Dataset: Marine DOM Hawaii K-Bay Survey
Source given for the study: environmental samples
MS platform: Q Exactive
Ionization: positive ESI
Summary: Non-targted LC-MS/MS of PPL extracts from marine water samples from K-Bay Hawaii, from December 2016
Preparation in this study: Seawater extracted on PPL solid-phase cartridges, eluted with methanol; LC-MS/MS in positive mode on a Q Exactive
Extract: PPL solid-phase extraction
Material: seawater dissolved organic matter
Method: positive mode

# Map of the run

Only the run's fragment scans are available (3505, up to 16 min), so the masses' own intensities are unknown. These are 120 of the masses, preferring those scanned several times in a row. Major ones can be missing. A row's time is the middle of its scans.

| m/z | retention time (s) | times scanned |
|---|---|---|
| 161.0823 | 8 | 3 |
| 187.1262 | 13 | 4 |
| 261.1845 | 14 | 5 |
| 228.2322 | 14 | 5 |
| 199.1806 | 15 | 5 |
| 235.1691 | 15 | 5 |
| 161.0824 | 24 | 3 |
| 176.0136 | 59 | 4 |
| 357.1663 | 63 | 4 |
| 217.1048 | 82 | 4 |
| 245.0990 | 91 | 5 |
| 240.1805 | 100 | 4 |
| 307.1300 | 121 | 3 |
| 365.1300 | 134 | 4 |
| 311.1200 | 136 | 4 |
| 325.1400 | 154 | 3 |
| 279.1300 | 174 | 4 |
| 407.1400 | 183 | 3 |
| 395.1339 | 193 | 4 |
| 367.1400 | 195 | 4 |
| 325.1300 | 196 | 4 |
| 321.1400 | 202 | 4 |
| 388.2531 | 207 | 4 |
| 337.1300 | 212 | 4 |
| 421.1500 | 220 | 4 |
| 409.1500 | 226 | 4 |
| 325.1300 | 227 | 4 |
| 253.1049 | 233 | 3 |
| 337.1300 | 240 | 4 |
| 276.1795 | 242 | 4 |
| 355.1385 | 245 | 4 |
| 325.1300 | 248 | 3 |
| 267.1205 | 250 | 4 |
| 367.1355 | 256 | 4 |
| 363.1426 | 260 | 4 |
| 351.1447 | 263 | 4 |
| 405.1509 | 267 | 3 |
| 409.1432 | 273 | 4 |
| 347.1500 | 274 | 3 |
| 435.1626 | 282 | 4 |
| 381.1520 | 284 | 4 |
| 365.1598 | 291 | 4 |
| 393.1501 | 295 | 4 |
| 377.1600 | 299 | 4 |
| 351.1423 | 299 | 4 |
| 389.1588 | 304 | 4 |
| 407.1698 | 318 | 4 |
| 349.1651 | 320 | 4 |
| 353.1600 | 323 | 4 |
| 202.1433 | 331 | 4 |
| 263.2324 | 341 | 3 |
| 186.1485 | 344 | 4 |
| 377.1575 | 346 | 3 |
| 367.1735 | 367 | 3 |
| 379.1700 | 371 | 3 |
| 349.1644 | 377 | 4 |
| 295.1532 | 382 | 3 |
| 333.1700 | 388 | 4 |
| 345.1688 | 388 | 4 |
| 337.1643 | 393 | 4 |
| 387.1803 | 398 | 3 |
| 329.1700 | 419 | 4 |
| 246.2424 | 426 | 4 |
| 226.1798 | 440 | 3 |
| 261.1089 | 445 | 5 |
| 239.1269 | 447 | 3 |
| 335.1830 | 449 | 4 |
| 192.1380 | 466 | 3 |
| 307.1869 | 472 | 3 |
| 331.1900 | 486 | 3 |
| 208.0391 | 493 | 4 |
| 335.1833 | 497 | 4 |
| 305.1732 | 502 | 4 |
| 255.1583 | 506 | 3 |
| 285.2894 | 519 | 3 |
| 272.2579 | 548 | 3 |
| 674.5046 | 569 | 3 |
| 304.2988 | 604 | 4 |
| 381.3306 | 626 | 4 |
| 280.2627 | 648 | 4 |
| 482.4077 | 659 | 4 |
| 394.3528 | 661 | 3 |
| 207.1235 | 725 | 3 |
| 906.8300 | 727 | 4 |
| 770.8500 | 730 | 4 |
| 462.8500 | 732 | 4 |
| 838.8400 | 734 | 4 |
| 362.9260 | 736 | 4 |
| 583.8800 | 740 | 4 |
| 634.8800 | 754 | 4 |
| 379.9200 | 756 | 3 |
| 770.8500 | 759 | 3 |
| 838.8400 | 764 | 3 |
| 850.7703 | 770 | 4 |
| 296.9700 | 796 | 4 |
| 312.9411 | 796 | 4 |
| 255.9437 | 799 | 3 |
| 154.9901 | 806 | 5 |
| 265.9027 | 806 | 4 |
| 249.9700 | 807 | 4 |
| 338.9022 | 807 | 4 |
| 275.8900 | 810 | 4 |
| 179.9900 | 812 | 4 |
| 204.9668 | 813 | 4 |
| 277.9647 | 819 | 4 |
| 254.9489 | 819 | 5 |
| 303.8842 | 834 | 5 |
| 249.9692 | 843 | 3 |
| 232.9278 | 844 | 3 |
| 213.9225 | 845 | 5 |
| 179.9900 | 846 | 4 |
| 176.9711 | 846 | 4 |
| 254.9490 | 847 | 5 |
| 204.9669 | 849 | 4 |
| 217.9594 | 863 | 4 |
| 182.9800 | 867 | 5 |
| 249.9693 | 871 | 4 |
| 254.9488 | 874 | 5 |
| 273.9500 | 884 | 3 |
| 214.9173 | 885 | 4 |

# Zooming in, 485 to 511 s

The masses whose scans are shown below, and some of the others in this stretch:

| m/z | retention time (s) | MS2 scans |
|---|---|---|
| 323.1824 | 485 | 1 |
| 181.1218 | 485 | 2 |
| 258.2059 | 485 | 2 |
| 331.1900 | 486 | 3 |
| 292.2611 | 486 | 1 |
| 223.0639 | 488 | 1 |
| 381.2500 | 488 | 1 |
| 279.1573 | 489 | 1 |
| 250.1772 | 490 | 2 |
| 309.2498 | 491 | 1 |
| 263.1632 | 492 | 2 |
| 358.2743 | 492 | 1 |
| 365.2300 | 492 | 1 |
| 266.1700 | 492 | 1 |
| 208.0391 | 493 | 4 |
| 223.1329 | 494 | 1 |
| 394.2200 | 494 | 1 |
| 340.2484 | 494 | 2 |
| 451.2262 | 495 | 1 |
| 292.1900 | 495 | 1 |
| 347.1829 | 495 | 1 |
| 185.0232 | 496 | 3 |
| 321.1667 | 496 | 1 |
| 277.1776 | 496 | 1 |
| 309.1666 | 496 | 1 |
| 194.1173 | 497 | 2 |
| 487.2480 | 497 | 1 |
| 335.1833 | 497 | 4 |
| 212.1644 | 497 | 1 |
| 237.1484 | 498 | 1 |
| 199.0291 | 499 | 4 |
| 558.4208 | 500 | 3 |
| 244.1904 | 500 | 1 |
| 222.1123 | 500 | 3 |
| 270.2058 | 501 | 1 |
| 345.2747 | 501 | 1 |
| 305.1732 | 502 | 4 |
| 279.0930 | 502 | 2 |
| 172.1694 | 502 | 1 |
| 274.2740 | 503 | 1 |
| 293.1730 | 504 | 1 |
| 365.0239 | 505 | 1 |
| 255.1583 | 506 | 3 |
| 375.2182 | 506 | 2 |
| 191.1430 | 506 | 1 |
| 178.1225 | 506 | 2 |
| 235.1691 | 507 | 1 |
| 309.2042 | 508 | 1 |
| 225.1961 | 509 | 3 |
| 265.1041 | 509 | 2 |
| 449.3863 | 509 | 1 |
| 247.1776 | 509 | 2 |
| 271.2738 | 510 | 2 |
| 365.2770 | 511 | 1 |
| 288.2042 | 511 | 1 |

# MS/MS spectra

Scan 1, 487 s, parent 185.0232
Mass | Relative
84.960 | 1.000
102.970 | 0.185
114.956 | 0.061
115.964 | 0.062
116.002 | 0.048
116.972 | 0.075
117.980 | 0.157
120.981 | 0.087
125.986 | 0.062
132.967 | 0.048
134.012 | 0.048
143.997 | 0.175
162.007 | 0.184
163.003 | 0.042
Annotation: Probably not a sample metabolite as such: calcium adduct ion, CaC5H9N2O3+. Confidence 0.93.

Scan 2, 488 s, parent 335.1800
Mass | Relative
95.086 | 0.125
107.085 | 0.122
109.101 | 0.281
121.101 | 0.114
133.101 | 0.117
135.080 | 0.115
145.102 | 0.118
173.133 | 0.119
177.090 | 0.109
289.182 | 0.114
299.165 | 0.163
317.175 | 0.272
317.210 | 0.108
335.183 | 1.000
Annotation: Best ion formula, uncertain: C17H28NaO5+. This scan alone may not settle the call. Confidence 0.78.
Peak formulas, by exact mass: 335.183 precursor; 177.090 C11H13O2+; 173.133 C13H17+; 145.102 C11H13+; 135.080 C9H11O+; 133.101 C10H13+; 121.101 C9H13+; 109.101 C8H13+; 107.085 C8H11+; 95.086 C7H11+
Structure candidates for C17H28O5 [M+Na]+, most likely first: Arteether, CCOC1OC2OC3(C)CCC4C(C)CCC(C1C)C24OO3: 0.40; none of these: 0.60

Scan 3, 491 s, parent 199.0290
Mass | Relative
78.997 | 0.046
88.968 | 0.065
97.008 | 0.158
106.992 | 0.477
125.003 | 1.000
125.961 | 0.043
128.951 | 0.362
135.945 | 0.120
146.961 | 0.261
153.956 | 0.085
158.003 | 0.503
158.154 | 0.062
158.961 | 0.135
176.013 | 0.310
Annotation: Probably not a sample metabolite as such: iron adduct ion, FeC7H13NO2+. This scan alone may not settle the call. Confidence 0.95.

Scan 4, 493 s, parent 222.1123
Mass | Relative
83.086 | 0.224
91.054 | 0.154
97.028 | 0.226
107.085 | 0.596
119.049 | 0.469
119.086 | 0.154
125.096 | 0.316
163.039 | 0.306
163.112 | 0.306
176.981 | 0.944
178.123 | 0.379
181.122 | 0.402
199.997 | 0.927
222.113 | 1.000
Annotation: Best ion formula, uncertain: C12H16NO3+. Confidence 0.79.
Peak formulas, by exact mass: 222.113 precursor; 178.123 C11H16NO+; 163.112 C11H15O+; 163.039 C9H7O3+; 125.096 C8H13O+; 119.086 C9H11+; 119.049 C8H7O+; 107.085 C8H11+; 97.028 C5H5O2+; 91.054 C7H7+; 83.086 C6H11+

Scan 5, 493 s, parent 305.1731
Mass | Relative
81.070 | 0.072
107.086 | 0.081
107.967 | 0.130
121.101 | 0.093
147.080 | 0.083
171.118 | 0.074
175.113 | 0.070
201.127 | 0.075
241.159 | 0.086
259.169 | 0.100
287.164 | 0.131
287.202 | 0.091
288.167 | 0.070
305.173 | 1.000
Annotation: Best ion formula, uncertain: C18H25O4+. Confidence 0.81.
Peak formulas, by exact mass: 305.173 precursor; 287.164 C18H23O3+; 259.169 C17H23O2+; 241.159 C17H21O+; 201.127 C14H17O+; 175.113 C12H15O+; 147.080 C10H11O+; 121.101 C9H13+; 107.086 C8H11+; 81.070 C6H9+

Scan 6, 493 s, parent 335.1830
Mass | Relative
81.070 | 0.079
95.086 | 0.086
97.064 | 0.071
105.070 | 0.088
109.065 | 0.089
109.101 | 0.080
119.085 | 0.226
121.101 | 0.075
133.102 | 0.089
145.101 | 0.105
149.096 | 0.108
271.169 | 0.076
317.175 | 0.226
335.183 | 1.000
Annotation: Best ion formula, uncertain: C19H27O5+. This scan alone may not settle the call. Confidence 0.89.
Peak formulas, by exact mass: 335.183 precursor; 317.175 C19H25O4+; 271.169 C18H23O2+; 149.096 C10H13O+; 145.101 C11H13+; 133.102 C10H13+; 121.101 C9H13+; 119.085 C9H11+; 109.101 C8H13+; 109.065 C7H9O+; 105.070 C8H9+; 97.064 C6H9O+; 95.086 C7H11+; 81.070 C6H9+

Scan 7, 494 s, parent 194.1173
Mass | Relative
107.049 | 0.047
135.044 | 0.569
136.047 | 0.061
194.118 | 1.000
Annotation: The ion is C11H16NO2+. Confidence 0.99.
Peak formulas, by exact mass: 194.118 precursor; 135.044 C8H7O2+; 107.049 C7H7O+

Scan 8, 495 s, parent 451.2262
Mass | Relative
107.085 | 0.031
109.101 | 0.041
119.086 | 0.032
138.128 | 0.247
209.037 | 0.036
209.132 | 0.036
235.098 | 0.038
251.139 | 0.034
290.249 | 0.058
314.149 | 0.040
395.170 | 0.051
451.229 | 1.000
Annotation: Best ion formula, uncertain: C22H36NaO8+. Another ion of the same compound would help confirm this.

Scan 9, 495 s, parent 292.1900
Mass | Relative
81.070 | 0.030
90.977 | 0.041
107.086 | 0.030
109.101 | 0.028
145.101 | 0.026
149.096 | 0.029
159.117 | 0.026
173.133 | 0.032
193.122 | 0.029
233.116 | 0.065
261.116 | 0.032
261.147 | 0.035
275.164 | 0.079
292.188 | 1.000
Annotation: Losses from the precursor: NH3 to 275.164, CH5N to 261.147, C3H9N to 233.116. Small ions: 173.133 C13H17+, 159.117 C12H15+, 145.101 C11H13+, 109.101 C8H13+, 107.086 C8H11+, 81.070 C6H9+. Formula: undetermined. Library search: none.

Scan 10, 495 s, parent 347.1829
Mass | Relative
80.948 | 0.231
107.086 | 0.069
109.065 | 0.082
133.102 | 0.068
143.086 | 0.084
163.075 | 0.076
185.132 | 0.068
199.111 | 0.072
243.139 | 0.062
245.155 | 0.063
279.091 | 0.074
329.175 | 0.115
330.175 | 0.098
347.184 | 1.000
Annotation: The ion is C20H27O5+. This scan alone may not settle the call. Confidence 0.92.
Peak formulas, by exact mass: 347.184 precursor; 329.175 C20H25O4+; 245.155 C16H21O2+; 243.139 C16H19O2+; 199.111 C14H15O+; 185.132 C14H17+; 163.075 C10H11O2+; 143.086 C11H11+; 133.102 C10H13+; 109.065 C7H9O+; 107.086 C8H11+

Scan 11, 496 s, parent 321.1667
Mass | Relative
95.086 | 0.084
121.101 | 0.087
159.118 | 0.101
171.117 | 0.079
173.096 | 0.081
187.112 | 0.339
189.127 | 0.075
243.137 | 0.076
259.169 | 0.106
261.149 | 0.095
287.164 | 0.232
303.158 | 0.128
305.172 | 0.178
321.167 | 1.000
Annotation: Best ion formula, uncertain: C16H26NaO5+. Confidence 0.63.
Peak formulas, by exact mass: 321.167 precursor; 303.158 C16H24NaO4+; 261.149 C16H21O3+; 259.169 C15H24NaO2+; 189.127 C13H17O+; 187.112 C13H15O+; 173.096 C12H13O+; 171.117 C13H15+; 159.118 C12H15+; 121.101 C9H13+; 95.086 C7H11+

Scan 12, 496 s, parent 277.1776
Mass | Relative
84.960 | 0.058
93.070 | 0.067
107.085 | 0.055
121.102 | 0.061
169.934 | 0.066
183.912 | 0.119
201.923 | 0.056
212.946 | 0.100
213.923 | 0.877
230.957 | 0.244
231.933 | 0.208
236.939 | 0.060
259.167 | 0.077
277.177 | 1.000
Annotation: The ion is C15H26NaO3+. Another ion of the same compound would help confirm this.

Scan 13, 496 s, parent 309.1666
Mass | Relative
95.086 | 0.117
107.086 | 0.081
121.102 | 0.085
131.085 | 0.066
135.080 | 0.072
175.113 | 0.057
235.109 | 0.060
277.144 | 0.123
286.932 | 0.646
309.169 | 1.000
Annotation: Best ion formula, uncertain: C15H26NaO5+. Another ion of the same compound would help confirm this.

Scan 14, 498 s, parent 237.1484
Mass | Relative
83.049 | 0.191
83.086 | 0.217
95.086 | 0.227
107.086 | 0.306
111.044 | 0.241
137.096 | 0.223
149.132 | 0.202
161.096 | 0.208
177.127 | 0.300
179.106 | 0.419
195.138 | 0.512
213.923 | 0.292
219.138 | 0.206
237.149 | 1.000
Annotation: The ion is C14H21O3+. Confidence 1.00.
Peak formulas, by exact mass: 237.149 precursor; 219.138 C14H19O2+; 195.138 C12H19O2+; 179.106 C11H15O2+; 177.127 C12H17O+; 161.096 C11H13O+; 149.132 C11H17+; 137.096 C9H13O+; 111.044 C6H7O2+; 107.086 C8H11+; 95.086 C7H11+; 83.086 C6H11+; 83.049 C5H7O+

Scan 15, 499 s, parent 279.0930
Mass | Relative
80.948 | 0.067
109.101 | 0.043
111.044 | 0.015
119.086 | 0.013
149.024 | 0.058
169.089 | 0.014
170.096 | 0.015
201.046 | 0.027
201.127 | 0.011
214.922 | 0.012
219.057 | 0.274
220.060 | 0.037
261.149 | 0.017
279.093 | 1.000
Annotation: Best ion formula, uncertain: C18H16OP+.

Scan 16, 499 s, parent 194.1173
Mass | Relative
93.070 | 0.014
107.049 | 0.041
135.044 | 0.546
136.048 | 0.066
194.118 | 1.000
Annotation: The ion is C11H16NO2+. Confidence 0.99.
Peak formulas, by exact mass: 194.118 precursor; 135.044 C8H7O2+; 107.049 C7H7O+

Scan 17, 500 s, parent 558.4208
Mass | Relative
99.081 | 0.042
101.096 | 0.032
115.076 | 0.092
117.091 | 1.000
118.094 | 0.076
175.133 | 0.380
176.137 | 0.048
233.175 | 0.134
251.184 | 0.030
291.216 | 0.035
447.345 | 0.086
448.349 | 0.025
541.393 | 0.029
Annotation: [M+NH4]+ of C27H56O10; best candidate, uncertain: PPG (9), CC(O)COC(C)COC(C)COC(C)COC(C)COC(C)COC(C)COC(C)COC(C)CO. Confidence 0.67. Class: Organooxygen compounds.
Peak formulas, by exact mass: 233.175 C12H25O4+; 175.133 C9H19O3+; 117.091 C6H13O2+; 115.076 C6H11O2+; 99.081 C6H11O+
Structure candidates for C27H56O10 [M+NH4]+, most likely first: PPG (9), CC(O)COC(C)COC(C)COC(C)COC(C)COC(C)COC(C)COC(C)COC(C)CO: 0.67; none of these: 0.33

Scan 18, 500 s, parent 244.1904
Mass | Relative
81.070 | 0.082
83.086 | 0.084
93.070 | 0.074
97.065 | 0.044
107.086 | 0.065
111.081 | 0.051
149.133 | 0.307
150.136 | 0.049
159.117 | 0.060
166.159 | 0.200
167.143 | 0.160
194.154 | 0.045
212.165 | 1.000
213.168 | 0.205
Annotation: Likely formula C13H25NO3 ([M+H]+, ion C13H26NO3+). Confidence 0.99. Class: Fatty Acyls.
Peak formulas, by exact mass: 212.165 C12H22NO2+; 194.154 C12H20NO+; 167.143 C11H19O+; 166.159 C11H20N+; 159.117 C12H15+; 149.133 C11H17+; 111.081 C7H11O+; 107.086 C8H11+; 97.065 C6H9O+; 93.070 C7H9+; 83.086 C6H11+; 81.070 C6H9+

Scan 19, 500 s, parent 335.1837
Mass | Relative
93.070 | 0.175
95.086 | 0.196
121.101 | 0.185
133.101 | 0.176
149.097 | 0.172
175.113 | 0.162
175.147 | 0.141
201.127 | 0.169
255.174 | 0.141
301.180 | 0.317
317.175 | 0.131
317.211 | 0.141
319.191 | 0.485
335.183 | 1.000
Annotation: Best ion formula, uncertain: C19H27O5+. Confidence 0.63.
Peak formulas, by exact mass: 335.183 precursor; 317.175 C19H25O4+; 255.174 C18H23O+; 201.127 C14H17O+; 175.147 C13H19+; 175.113 C12H15O+; 149.097 C10H13O+; 133.101 C10H13+; 121.101 C9H13+; 95.086 C7H11+; 93.070 C7H9+

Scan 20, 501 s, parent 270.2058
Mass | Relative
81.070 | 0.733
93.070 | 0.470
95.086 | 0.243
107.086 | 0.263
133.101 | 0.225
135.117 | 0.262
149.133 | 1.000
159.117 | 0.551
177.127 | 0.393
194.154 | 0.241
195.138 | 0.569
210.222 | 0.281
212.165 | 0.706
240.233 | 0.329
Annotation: The ion is C15H28NO3+. Confidence 0.99.
Peak formulas, by exact mass: 212.165 C12H22NO2+; 195.138 C12H19O2+; 194.154 C12H20NO+; 177.127 C12H17O+; 159.117 C12H15+; 149.133 C11H17+; 135.117 C10H15+; 133.101 C10H13+; 107.086 C8H11+; 95.086 C7H11+; 93.070 C7H9+; 81.070 C6H9+

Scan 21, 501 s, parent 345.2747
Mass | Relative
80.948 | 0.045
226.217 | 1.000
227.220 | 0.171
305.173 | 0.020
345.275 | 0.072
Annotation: [M+H]+ of C18H36N2O4; a weak lead is CCCCCCCCCCCC(=O)NCCN(CCO)CC(=O)O or something close to it. Confidence 0.65. Class: Carboxylic acids and derivatives.
Peak formulas, by exact mass: 345.275 precursor; 226.217 C14H28NO+

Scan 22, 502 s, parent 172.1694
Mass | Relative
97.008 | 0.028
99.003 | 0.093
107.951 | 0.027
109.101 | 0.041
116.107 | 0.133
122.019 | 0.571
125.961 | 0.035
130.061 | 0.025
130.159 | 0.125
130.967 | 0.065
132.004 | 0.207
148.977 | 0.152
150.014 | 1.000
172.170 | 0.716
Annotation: Best ion formula, uncertain: C10H22NO+. Some main peaks are unassigned, so the spectrum may be mixed.

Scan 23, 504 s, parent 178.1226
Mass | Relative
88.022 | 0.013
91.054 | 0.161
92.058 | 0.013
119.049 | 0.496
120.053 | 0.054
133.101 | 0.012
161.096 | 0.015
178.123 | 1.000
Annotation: The ion is C11H16NO+. Confidence 1.00.
Peak formulas, by exact mass: 178.123 precursor; 119.049 C8H7O+; 91.054 C7H7+

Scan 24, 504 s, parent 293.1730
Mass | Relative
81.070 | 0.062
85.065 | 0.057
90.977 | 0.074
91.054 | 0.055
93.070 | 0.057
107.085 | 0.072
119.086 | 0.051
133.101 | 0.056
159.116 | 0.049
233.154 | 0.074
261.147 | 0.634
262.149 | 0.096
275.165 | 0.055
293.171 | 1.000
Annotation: Losses from the precursor: CH4O to 261.147, C2H4O2 to 233.154. Small ions: 133.101 C10H13+, 107.085 C8H11+, 93.070 C7H9+, 91.054 C7H7+, 85.065 C5H9O+, 81.070 C6H9+. Formula: undetermined. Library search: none.

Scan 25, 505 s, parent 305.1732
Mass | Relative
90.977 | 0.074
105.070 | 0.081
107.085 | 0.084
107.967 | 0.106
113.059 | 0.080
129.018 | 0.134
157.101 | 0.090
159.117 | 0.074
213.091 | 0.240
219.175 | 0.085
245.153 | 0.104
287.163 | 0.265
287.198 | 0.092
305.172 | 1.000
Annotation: Losses from the precursor: H2O to 287.163, C2H4O2 to 245.153, C6H10O4 to 159.117. Ranked ion formulas (unconfirmed): C18H25O4+, score 0.83. If C18H25O4+: fragments: 287.163 C18H23O3+, 245.153 C16H21O2+, 219.175 C15H23O+, 159.117 C12H15+, 157.101 C12H13+, 129.018 C5H5O4+, 113.059 C6H9O2+, 107.085 C8H11+, 105.070 C8H9+. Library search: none.

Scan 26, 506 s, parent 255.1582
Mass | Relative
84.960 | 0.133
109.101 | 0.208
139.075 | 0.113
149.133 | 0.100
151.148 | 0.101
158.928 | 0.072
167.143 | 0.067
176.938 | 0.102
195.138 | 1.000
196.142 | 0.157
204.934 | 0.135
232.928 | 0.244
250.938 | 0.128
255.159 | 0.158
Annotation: Likely formula C14H22O4 ([M+H]+, ion C14H23O4+). Confidence 0.88.
Peak formulas, by exact mass: 255.159 precursor; 195.138 C12H19O2+; 167.143 C11H19O+; 151.148 C11H19+; 149.133 C11H17+; 139.075 C8H11O2+; 109.101 C8H13+

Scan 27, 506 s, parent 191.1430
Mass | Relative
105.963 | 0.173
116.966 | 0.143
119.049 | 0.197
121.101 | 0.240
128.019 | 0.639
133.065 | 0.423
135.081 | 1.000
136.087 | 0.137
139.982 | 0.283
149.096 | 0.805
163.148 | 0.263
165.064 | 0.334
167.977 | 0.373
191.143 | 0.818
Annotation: The ion is C13H19O+. Confidence 0.98.
Peak formulas, by exact mass: 191.143 precursor; 163.148 C12H19+; 149.096 C10H13O+; 135.081 C9H11O+; 133.065 C9H9O+; 121.101 C9H13+; 119.049 C8H7O+

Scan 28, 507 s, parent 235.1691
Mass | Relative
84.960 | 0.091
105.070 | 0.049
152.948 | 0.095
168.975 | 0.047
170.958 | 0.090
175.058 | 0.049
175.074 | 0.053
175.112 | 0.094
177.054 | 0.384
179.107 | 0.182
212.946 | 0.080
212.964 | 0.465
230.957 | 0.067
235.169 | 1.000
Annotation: The ion is C15H23O2+. This scan alone may not settle the call.

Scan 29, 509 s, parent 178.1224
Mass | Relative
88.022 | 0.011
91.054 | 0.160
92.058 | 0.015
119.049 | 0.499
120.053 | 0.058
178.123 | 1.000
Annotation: The ion is C11H16NO+. Confidence 1.00.
Peak formulas, by exact mass: 178.123 precursor; 119.049 C8H7O+; 91.054 C7H7+

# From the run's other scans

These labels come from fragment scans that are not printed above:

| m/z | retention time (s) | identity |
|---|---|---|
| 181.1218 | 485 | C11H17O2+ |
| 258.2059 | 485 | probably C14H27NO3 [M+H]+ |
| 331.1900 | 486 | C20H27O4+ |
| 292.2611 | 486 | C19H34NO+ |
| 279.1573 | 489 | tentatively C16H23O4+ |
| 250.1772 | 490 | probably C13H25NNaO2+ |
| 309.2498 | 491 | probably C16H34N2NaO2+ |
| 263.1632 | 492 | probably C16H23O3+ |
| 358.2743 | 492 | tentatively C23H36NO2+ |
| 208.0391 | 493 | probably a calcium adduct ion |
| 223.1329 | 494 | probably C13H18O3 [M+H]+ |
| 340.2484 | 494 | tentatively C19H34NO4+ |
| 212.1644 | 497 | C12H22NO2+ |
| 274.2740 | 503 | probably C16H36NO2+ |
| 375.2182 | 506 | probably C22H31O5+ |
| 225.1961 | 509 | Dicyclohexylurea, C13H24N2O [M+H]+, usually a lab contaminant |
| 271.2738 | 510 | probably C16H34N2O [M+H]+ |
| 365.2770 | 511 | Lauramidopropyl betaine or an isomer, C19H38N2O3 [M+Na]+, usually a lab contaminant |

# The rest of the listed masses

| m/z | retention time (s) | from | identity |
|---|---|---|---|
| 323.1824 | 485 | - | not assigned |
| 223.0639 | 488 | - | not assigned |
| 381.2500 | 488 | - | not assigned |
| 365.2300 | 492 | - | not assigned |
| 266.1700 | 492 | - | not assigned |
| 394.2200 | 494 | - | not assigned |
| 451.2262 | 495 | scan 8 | tentatively C22H36NaO8+ |
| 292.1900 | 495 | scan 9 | not assigned |
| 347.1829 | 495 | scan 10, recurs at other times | probably C20H27O5+ (perhaps background, or a peak's tail) |
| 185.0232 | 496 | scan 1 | probably a calcium adduct ion |
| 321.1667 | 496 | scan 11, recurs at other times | tentatively C16H26NaO5+ (perhaps background, or a peak's tail) |
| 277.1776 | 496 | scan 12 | probably C15H26NaO3+ |
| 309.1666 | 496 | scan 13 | tentatively C15H26NaO5+ |
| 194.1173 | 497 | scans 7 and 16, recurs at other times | C11H16NO2+ (perhaps background, or a peak's tail) |
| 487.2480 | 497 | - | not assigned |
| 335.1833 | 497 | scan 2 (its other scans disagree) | tentatively C17H28NaO5+ |
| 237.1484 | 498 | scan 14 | C14H21O3+ |
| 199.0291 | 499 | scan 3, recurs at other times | probably an iron adduct ion (perhaps background, or a peak's tail) |
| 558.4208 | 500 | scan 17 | tentatively PPG (9), C27H56O10 [M+NH4]+, usually a lab contaminant |
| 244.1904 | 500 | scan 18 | probably C13H25NO3 [M+H]+ |
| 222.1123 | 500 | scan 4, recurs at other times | tentatively C12H16NO3+ (perhaps background, or a peak's tail) |
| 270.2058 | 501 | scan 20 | C15H28NO3+ |
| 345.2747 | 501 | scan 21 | tentatively CCCCCCCCCCCC(=O)NCCN(CCO)CC(=O)O or an isomer, C18H36N2O4 [M+H]+, usually a lab contaminant |
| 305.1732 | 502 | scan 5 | tentatively C18H25O4+ |
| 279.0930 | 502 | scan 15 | tentatively C18H16OP+ |
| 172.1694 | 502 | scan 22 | tentatively C10H22NO+ (the spectrum may be mixed) |
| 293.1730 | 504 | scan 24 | not assigned |
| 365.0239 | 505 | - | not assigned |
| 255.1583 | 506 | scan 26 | probably C14H22O4 [M+H]+ |
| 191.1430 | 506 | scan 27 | C13H19O+ |
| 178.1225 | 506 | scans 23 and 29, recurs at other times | C11H16NO+ (perhaps background, or a peak's tail) |
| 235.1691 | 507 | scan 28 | probably C15H23O2+ |
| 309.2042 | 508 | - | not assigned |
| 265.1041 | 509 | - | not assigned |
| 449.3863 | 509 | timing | probably [2M+H]+ of the molecule that gives 225.1961 (Dicyclohexylurea), usually a lab contaminant |
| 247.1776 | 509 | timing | probably [M+Na]+ of the molecule that gives 225.1961 (Dicyclohexylurea), usually a lab contaminant |
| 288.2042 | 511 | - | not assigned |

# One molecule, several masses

- At 509 s, 3 masses probably come from one molecule, Dicyclohexylurea (C13H24N2O), usually a lab contaminant: 225.1961 [M+H]+, 247.1776 [M+Na]+ and 449.3863 [2M+H]+.